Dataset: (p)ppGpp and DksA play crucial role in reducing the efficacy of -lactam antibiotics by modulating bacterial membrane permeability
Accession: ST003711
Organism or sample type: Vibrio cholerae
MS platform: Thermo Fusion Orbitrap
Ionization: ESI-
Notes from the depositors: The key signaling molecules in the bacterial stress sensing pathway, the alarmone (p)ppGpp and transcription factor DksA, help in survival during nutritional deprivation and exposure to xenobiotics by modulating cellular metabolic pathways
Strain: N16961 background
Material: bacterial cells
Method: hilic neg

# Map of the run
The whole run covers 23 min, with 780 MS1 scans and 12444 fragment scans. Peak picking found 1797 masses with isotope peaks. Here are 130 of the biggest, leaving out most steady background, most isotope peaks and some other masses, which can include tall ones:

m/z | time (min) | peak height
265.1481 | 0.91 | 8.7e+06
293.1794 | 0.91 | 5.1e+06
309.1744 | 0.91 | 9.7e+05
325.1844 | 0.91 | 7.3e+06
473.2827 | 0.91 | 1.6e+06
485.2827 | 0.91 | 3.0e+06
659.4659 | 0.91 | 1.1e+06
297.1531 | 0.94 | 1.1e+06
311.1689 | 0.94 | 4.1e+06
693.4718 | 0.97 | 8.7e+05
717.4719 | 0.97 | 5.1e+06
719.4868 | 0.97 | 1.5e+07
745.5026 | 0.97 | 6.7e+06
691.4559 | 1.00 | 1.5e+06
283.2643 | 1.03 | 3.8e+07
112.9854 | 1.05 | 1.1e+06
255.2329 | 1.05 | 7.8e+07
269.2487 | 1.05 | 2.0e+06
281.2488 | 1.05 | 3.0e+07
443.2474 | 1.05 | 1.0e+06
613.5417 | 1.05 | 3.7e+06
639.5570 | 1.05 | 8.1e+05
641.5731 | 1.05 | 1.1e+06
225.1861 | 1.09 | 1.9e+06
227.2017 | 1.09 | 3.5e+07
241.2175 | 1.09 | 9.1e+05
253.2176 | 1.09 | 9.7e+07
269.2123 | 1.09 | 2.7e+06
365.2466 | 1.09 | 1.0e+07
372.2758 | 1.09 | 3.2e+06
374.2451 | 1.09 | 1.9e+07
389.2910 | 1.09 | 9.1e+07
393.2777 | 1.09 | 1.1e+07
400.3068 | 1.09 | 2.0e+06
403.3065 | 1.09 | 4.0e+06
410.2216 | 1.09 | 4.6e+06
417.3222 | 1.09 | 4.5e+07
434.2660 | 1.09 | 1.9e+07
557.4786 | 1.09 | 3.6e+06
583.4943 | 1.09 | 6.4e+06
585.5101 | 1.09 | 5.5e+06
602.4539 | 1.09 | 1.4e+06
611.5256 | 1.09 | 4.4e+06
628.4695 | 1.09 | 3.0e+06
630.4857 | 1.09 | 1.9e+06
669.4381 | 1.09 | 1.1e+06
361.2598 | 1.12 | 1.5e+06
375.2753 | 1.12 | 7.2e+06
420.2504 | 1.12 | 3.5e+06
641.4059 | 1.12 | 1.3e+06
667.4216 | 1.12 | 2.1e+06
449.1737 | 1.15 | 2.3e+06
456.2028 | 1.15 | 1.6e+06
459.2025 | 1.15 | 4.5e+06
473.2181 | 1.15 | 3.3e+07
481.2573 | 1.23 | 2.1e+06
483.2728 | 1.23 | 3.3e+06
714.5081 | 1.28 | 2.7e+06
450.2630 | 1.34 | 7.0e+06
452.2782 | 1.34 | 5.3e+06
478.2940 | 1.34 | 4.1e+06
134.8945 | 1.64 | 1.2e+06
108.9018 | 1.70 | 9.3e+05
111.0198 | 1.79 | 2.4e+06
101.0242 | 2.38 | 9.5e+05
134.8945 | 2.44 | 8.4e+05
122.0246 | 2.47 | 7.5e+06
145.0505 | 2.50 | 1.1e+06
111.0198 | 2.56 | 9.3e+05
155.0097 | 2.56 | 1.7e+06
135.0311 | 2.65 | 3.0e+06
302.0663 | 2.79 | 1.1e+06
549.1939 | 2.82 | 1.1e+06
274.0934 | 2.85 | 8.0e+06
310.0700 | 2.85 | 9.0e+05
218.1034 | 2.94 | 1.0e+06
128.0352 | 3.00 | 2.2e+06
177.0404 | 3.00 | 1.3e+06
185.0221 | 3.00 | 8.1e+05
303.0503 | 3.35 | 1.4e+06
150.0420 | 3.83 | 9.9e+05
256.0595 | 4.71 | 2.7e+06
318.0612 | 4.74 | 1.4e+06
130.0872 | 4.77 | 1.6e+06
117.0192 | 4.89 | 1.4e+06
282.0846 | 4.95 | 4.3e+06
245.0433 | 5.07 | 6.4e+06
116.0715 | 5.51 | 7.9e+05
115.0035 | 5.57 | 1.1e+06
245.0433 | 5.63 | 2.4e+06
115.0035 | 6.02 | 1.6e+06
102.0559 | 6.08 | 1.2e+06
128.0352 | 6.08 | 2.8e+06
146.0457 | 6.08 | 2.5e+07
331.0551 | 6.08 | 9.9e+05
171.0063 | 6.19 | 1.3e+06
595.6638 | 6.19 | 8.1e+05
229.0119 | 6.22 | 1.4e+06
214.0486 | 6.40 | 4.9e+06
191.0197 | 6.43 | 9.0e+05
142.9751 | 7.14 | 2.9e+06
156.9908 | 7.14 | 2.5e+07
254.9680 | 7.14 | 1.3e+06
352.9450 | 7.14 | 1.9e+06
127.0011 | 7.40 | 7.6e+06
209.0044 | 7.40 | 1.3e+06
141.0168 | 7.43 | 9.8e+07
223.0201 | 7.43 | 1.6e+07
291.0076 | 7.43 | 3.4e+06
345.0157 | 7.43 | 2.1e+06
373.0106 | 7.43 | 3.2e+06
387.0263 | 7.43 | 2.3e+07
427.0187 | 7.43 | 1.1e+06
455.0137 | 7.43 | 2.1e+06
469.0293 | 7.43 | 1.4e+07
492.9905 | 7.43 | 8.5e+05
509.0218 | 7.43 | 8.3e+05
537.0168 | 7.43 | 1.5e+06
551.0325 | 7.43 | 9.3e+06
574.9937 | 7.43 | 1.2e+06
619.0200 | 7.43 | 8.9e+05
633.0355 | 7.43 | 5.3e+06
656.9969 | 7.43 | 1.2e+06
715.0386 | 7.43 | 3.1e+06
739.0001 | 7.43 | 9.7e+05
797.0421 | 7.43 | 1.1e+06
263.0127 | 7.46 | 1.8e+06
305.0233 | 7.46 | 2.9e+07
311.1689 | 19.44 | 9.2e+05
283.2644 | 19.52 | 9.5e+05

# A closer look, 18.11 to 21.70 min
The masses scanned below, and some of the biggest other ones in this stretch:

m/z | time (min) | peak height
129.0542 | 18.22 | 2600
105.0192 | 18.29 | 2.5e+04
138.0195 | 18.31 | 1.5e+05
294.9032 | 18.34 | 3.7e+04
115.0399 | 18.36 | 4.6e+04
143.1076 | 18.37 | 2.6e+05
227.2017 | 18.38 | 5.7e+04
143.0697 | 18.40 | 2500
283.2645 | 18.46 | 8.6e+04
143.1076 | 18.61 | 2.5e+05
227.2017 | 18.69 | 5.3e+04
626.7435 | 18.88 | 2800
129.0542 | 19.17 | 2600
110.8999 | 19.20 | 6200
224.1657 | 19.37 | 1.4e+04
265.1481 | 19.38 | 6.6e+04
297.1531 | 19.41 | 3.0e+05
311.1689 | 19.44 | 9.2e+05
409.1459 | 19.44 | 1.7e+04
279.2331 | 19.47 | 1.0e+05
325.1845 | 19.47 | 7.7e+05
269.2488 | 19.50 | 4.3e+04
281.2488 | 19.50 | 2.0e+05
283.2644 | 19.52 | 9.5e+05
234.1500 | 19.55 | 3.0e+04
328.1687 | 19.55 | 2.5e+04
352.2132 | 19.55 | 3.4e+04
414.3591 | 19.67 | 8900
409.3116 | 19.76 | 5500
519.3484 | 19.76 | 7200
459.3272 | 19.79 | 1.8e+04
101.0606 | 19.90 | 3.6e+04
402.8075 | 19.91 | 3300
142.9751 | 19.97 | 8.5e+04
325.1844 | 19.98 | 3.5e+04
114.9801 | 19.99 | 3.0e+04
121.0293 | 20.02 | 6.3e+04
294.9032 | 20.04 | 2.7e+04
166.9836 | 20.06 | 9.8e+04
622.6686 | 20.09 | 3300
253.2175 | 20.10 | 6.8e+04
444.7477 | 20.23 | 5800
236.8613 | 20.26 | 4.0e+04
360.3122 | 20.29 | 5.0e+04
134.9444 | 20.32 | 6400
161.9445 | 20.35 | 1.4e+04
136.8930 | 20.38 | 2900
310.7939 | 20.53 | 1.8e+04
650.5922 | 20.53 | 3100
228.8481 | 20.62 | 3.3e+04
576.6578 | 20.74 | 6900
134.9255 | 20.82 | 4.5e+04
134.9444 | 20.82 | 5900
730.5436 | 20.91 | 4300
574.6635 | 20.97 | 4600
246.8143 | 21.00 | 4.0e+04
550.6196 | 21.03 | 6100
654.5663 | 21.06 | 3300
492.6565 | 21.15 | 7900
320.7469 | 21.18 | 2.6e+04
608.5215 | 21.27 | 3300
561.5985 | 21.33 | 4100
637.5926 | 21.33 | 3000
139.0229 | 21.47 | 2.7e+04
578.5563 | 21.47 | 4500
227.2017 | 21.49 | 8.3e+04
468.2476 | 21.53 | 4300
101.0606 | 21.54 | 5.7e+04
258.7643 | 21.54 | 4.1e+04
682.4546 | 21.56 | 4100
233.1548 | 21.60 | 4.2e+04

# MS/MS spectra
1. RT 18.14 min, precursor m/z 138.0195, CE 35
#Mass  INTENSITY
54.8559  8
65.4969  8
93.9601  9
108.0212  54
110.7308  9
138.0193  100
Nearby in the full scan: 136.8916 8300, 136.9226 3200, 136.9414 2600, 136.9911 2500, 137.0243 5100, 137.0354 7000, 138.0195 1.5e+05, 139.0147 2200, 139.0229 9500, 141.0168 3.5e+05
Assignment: Ion formula C6H4NO3-; adduct and structure open. A better scan would help confirm this.

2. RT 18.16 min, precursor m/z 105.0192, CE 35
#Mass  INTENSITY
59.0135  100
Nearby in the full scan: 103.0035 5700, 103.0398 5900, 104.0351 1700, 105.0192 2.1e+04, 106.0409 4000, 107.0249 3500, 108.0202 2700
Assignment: Ion formula C3H5O4-; adduct and structure open. A better scan would help confirm this.
Fragment ions: 59.0135 C2H3O2- loss of CH2O2

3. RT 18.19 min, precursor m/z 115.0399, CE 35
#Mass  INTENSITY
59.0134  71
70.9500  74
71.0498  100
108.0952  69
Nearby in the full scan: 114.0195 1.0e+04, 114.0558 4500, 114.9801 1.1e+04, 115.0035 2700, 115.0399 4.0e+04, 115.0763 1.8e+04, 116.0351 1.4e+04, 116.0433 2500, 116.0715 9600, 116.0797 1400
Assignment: C5H7O3-; most likely C5H8O3 as [M-H]-. No structure assigned. A better scan would help confirm this.
Fragment ions: 59.0134 C2H3O2- loss of C3H4O; 71.0498 C4H7O- loss of CO2
Structure candidates for C5H8O3 [M-H]-, most likely first: 13% 3-hydroxypent-2-enoic acid, CCC(O)=CC(=O)O; 7% 5-oxopentanoate, O=CCCCC(=O)O; 80% not listed

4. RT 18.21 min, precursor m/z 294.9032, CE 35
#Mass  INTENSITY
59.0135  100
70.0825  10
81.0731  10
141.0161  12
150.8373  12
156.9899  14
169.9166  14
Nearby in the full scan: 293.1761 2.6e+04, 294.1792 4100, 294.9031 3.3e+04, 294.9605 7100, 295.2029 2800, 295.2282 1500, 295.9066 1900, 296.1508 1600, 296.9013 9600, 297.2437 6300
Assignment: Likely salt cluster ion: C4H6O8ClK2-.

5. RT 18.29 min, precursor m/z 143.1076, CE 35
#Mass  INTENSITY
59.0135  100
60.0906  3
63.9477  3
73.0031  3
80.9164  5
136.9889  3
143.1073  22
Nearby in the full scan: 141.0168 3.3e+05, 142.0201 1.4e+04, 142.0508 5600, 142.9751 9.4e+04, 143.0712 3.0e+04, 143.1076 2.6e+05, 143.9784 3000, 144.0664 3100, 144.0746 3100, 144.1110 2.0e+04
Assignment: C8H15O2-; most likely C8H16O2 as [M-H]-. No structure assigned.
Fragment ions: 59.0135 C2H3O2- loss of C6H12; 143.1073 C8H15O2- precursor
Structure candidates for C8H16O2 [M-H]-, most likely first: 25% Hexyl acetate, CCCCCCOC(C)=O; 75% not listed

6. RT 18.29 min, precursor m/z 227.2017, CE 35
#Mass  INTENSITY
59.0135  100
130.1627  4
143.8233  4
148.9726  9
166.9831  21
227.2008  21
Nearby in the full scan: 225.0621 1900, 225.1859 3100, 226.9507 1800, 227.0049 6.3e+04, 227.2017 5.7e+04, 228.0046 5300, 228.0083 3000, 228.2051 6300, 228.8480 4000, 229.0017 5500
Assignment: C14H27O2-; most likely C14H28O2 as [M-H]-. No structure assigned. Class: Fatty Acyls.
Fragment ions: 59.0135 C2H3O2-; 227.2008 C14H27O2- precursor
Structure candidates for C14H28O2 [M-H]-, most likely first: 11% Dodecyl acetate, CCCCCCCCCCCCOC(C)=O; 10% Myristic acid, CCCCCCCCCCCCCC(=O)O; 79% not listed

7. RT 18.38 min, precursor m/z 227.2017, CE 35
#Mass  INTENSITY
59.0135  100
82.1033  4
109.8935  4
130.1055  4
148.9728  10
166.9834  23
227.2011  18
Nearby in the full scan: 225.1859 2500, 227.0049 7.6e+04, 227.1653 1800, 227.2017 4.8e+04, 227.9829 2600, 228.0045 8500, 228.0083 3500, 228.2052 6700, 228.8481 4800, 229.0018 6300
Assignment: C14H27O2-; most likely C14H28O2 as [M-H]-. No structure assigned.
Fragment ions: 59.0135 C2H3O2-; 227.2011 C14H27O2- precursor
Structure candidates for C14H28O2 [M-H]-, most likely first: 11% Dodecyl acetate, CCCCCCCCCCCCOC(C)=O; 10% Myristic acid, CCCCCCCCCCCCCC(=O)O; 79% not listed

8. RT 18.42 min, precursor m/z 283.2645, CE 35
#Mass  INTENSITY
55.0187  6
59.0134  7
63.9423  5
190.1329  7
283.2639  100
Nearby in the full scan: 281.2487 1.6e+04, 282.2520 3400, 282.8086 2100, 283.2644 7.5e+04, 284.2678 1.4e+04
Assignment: Ion formula C18H35O2-; adduct and structure open.
Fragment ions: 55.0187 C3H3O-; 59.0134 C2H3O2-; 283.2639 C18H35O2- precursor
Structure candidates for C18H36O2 [M-H]-, most likely first: 25% Palmityl acetate, CCCCCCCCCCCCCCCCOC(C)=O; 75% not listed

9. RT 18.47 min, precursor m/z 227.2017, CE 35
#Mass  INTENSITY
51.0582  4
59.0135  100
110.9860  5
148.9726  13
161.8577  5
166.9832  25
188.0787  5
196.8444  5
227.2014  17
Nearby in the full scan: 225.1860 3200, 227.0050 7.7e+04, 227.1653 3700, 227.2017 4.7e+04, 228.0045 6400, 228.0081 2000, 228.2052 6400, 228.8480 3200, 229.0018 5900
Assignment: C14H27O2-; most likely C14H28O2 as [M-H]-. No structure assigned.
Fragment ions: 59.0135 C2H3O2-; 227.2014 C14H27O2- precursor
Structure candidates for C14H28O2 [M-H]-, most likely first: 11% Dodecyl acetate, CCCCCCCCCCCCOC(C)=O; 10% Myristic acid, CCCCCCCCCCCCCC(=O)O; 79% not listed

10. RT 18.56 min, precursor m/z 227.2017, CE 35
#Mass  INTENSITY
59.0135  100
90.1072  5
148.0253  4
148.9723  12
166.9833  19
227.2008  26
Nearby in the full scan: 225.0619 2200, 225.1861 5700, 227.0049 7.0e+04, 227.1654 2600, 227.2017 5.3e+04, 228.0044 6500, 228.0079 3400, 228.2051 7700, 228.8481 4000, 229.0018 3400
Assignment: C14H27O2-; most likely C14H28O2 as [M-H]-. No structure assigned. Class: Fatty Acyls.
Fragment ions: 59.0135 C2H3O2-; 227.2008 C14H27O2- precursor
Structure candidates for C14H28O2 [M-H]-, most likely first: 11% Dodecyl acetate, CCCCCCCCCCCCOC(C)=O; 10% Myristic acid, CCCCCCCCCCCCCC(=O)O; 79% not listed

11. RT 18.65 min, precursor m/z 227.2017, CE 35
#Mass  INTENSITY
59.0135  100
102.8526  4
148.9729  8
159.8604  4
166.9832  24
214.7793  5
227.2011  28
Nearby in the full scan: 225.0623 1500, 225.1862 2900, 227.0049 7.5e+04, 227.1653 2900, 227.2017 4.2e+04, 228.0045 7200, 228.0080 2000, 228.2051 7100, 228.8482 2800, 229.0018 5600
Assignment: C14H27O2-; most likely C14H28O2 as [M-H]-. No structure assigned.
Fragment ions: 59.0135 C2H3O2-; 227.2011 C14H27O2- precursor
Structure candidates for C14H28O2 [M-H]-, most likely first: 11% Dodecyl acetate, CCCCCCCCCCCCOC(C)=O; 10% Myristic acid, CCCCCCCCCCCCCC(=O)O; 79% not listed

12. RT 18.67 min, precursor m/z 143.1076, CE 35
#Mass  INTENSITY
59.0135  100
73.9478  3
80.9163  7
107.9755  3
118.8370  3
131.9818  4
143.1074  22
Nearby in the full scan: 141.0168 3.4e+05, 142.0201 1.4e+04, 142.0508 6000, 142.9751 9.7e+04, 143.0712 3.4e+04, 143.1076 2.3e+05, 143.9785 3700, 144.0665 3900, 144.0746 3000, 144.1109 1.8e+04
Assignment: C8H15O2-; most likely C8H16O2 as [M-H]-. No structure assigned.
Fragment ions: 59.0135 C2H3O2- loss of C6H12; 143.1074 C8H15O2- precursor
Structure candidates for C8H16O2 [M-H]-, most likely first: 25% Hexyl acetate, CCCCCCOC(C)=O; 75% not listed

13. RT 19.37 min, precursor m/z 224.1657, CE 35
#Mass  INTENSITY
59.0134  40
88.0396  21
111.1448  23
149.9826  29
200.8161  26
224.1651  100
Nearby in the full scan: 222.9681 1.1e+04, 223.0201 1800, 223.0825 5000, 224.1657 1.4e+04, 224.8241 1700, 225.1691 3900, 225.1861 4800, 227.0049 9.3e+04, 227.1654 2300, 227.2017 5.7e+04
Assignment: Ion formula probably C13H22NO2-.

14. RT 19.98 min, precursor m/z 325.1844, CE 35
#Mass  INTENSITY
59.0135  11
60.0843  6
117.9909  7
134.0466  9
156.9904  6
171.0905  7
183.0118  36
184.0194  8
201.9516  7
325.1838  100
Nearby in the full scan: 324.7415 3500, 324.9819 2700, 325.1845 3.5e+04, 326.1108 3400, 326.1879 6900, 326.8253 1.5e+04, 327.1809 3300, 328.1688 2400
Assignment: Ion formula probably C18H29O3S-. A better scan would help confirm this.
Fragment ions: 59.0135 C2H3O2-; 183.0118 C8H7O3S-; 184.0194 C8H8O3S-•; 325.1838 C18H29O3S- precursor
Structure candidates for C18H30O3S [M-H]-, most likely first: 18% 2-dodecylbenzenesulfonic acid, CCCCCCCCCCCCc1ccccc1S(=O)(=O)O; 5% 4-dodecan-3-ylbenzenesulfonic acid, CCCCCCCCCC(CC)c1ccc(S(=O)(=O)O)cc1; 3% Dodecylbenzenesulfonic acid, CCCCCCCCCCCCc1ccc(S(=O)(=O)O)cc1; 74% not listed

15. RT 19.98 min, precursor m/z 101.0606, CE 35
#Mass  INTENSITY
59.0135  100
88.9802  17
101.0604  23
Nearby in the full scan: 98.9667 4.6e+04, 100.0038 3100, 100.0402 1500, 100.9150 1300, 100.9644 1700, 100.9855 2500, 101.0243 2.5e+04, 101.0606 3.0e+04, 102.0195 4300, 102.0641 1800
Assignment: C5H9O2-; most likely C5H10O2 as [M-H]-. No structure assigned. A better scan would help confirm this. The spectrum may be mixed.
Fragment ions: 59.0135 C2H3O2- loss of C3H6; 101.0604 C5H9O2- precursor

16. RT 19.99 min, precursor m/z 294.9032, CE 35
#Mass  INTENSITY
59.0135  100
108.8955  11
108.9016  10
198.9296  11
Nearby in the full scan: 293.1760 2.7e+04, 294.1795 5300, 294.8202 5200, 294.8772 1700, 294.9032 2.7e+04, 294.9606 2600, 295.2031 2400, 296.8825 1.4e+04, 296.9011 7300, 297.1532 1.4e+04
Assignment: Likely salt cluster ion: C4H6O8ClK2-. A better scan would help confirm this.

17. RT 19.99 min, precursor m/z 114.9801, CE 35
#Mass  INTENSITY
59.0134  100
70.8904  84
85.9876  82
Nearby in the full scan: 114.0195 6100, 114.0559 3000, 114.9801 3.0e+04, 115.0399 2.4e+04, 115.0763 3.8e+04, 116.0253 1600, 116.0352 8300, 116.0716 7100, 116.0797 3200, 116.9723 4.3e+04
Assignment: Ion formula probably CH4ClO4-. Another ion of the same compound would help confirm this. Much of the strong signal is not assigned to this ion. The spectrum may be mixed.

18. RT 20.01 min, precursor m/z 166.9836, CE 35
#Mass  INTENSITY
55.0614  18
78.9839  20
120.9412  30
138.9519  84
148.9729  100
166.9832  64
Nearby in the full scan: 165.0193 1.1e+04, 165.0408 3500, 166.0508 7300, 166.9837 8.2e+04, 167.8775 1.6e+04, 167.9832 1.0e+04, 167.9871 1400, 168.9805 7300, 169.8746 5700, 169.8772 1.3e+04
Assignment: Likely inorganic or metal-containing ion.

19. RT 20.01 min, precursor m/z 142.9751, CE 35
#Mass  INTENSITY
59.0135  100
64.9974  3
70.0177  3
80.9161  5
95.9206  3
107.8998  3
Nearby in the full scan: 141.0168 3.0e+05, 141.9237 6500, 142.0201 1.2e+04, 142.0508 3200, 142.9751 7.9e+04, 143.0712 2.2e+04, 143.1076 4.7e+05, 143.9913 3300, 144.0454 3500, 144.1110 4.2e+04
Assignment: Ion formula probably C2H4ClO5-. Another ion of the same compound would help confirm this. The spectrum may be mixed.

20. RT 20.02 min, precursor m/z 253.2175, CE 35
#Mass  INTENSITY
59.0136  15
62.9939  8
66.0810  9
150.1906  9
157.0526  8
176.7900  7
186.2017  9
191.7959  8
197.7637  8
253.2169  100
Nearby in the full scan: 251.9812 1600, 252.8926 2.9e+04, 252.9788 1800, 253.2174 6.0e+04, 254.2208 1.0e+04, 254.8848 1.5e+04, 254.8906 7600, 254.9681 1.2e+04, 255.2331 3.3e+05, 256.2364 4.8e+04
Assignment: Ion formula probably C16H29O2-.

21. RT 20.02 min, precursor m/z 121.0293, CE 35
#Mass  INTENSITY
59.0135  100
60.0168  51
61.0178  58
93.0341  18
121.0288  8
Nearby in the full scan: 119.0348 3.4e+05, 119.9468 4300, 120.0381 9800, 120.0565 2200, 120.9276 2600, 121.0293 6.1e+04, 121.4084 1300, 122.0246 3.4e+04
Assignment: C7H5O2-; most likely C7H6O2 as [M-H]-. No structure assigned.

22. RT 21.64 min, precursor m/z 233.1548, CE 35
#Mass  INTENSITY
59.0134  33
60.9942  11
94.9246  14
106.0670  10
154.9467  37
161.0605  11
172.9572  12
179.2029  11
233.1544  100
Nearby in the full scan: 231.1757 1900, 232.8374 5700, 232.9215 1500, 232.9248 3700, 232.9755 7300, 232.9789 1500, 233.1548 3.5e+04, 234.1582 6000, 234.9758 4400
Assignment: Ion formula probably C15H21O2-. A better scan would help confirm this.

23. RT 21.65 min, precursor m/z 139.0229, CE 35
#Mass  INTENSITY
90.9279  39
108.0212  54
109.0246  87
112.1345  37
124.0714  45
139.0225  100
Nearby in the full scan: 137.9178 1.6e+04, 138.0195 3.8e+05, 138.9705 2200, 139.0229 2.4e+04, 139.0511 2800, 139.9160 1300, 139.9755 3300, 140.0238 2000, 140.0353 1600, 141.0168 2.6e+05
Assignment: Ion formula C6H4NO3-; adduct and structure open. What was isolated is the M+1 isotope of that ion.

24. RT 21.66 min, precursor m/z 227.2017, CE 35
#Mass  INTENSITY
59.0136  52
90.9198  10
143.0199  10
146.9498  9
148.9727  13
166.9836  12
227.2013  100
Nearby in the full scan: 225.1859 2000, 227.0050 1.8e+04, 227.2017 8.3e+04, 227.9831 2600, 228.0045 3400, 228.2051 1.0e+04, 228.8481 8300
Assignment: Ion formula C14H27O2-; adduct and structure open. A better scan would help confirm this.

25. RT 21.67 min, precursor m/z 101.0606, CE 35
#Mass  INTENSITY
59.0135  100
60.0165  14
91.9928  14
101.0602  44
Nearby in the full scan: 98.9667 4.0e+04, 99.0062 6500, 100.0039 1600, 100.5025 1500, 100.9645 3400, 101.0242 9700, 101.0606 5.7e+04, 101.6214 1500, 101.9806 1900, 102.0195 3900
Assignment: C5H9O2-; most likely C5H10O2 as [M-H]-. No structure assigned. A better scan would help confirm this.
Fragment ions: 59.0135 C2H3O2- loss of C3H6; 101.0602 C5H9O2- precursor

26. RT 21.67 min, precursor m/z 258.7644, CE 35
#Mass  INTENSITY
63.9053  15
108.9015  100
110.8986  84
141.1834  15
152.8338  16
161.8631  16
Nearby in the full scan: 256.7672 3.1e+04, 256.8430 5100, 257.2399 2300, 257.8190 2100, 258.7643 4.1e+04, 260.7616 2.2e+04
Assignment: Likely inorganic or metal-containing ion.

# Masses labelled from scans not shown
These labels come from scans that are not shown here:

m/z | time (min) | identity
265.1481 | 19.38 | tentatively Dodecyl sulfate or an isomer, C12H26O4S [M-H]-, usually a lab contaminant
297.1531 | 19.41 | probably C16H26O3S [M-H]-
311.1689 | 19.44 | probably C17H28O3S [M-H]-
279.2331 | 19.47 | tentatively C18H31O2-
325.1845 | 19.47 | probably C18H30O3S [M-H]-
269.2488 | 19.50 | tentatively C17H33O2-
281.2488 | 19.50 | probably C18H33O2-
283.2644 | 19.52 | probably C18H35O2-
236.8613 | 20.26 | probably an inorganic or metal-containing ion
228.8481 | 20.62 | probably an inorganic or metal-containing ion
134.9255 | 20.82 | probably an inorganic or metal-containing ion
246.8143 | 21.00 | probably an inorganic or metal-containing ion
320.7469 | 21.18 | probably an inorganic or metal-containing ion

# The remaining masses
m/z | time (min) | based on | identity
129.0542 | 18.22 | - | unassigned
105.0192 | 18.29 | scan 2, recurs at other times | probably C3H5O4- (perhaps background, or a peak's tail)
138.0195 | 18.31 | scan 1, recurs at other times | probably C6H4NO3- (perhaps background, or a peak's tail)
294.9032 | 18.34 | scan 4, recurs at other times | probably a salt cluster ion (perhaps background, or a peak's tail)
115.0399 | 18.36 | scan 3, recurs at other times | probably C5H8O3 [M-H]- (perhaps background, or a peak's tail)
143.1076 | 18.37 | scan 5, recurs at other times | probably C8H16O2 [M-H]- (perhaps background, or a peak's tail)
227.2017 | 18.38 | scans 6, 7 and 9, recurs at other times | probably C14H28O2 [M-H]- (perhaps background, or a peak's tail)
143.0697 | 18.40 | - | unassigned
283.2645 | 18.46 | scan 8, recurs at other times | C18H35O2- (perhaps background, or a peak's tail)
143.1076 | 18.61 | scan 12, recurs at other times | probably C8H16O2 [M-H]- (perhaps background, or a peak's tail)
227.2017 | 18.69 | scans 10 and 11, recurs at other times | probably C14H28O2 [M-H]- (perhaps background, or a peak's tail)
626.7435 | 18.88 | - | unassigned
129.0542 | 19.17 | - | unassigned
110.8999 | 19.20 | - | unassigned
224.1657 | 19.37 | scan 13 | tentatively C13H22NO2-
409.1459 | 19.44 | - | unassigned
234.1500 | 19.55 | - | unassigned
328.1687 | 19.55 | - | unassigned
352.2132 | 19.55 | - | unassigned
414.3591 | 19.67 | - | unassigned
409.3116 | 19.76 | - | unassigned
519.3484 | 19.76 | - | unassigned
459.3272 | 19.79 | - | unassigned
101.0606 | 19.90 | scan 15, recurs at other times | probably C5H10O2 [M-H]- (the spectrum may be mixed) (perhaps background, or a peak's tail)
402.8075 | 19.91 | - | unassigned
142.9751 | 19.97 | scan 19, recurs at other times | tentatively C2H4ClO5- (the spectrum may be mixed) (perhaps background, or a peak's tail)
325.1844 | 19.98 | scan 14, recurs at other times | tentatively C18H29O3S- (perhaps background, or a peak's tail)
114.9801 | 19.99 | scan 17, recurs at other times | tentatively CH4ClO4- (the spectrum may be mixed) (perhaps background, or a peak's tail)
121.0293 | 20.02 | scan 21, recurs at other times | probably C7H6O2 [M-H]- (perhaps background, or a peak's tail)
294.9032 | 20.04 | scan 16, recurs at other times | probably a salt cluster ion (perhaps background, or a peak's tail)
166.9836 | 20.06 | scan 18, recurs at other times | probably an inorganic or metal-containing ion (perhaps background, or a peak's tail)
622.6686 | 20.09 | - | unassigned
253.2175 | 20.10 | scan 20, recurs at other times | tentatively C16H29O2- (perhaps background, or a peak's tail)
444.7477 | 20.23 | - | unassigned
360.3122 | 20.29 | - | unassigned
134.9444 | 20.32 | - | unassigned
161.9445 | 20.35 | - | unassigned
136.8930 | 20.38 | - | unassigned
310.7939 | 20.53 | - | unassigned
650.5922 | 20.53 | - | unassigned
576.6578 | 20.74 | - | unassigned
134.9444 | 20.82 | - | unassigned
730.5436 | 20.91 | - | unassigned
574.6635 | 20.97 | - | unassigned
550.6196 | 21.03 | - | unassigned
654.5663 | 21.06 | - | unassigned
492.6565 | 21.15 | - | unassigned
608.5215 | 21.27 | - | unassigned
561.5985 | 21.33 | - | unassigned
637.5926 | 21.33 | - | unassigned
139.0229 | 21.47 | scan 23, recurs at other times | perhaps an isotope peak of C6H4NO3- (perhaps background, or a peak's tail)
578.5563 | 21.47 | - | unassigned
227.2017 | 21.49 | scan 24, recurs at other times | probably C14H27O2- (perhaps background, or a peak's tail)
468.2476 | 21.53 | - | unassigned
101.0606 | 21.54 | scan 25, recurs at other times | probably C5H10O2 [M-H]- (perhaps background, or a peak's tail)
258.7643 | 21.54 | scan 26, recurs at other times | probably an inorganic or metal-containing ion (perhaps background, or a peak's tail)
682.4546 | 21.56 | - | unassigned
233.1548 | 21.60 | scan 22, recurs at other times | tentatively C15H21O2- (perhaps background, or a peak's tail)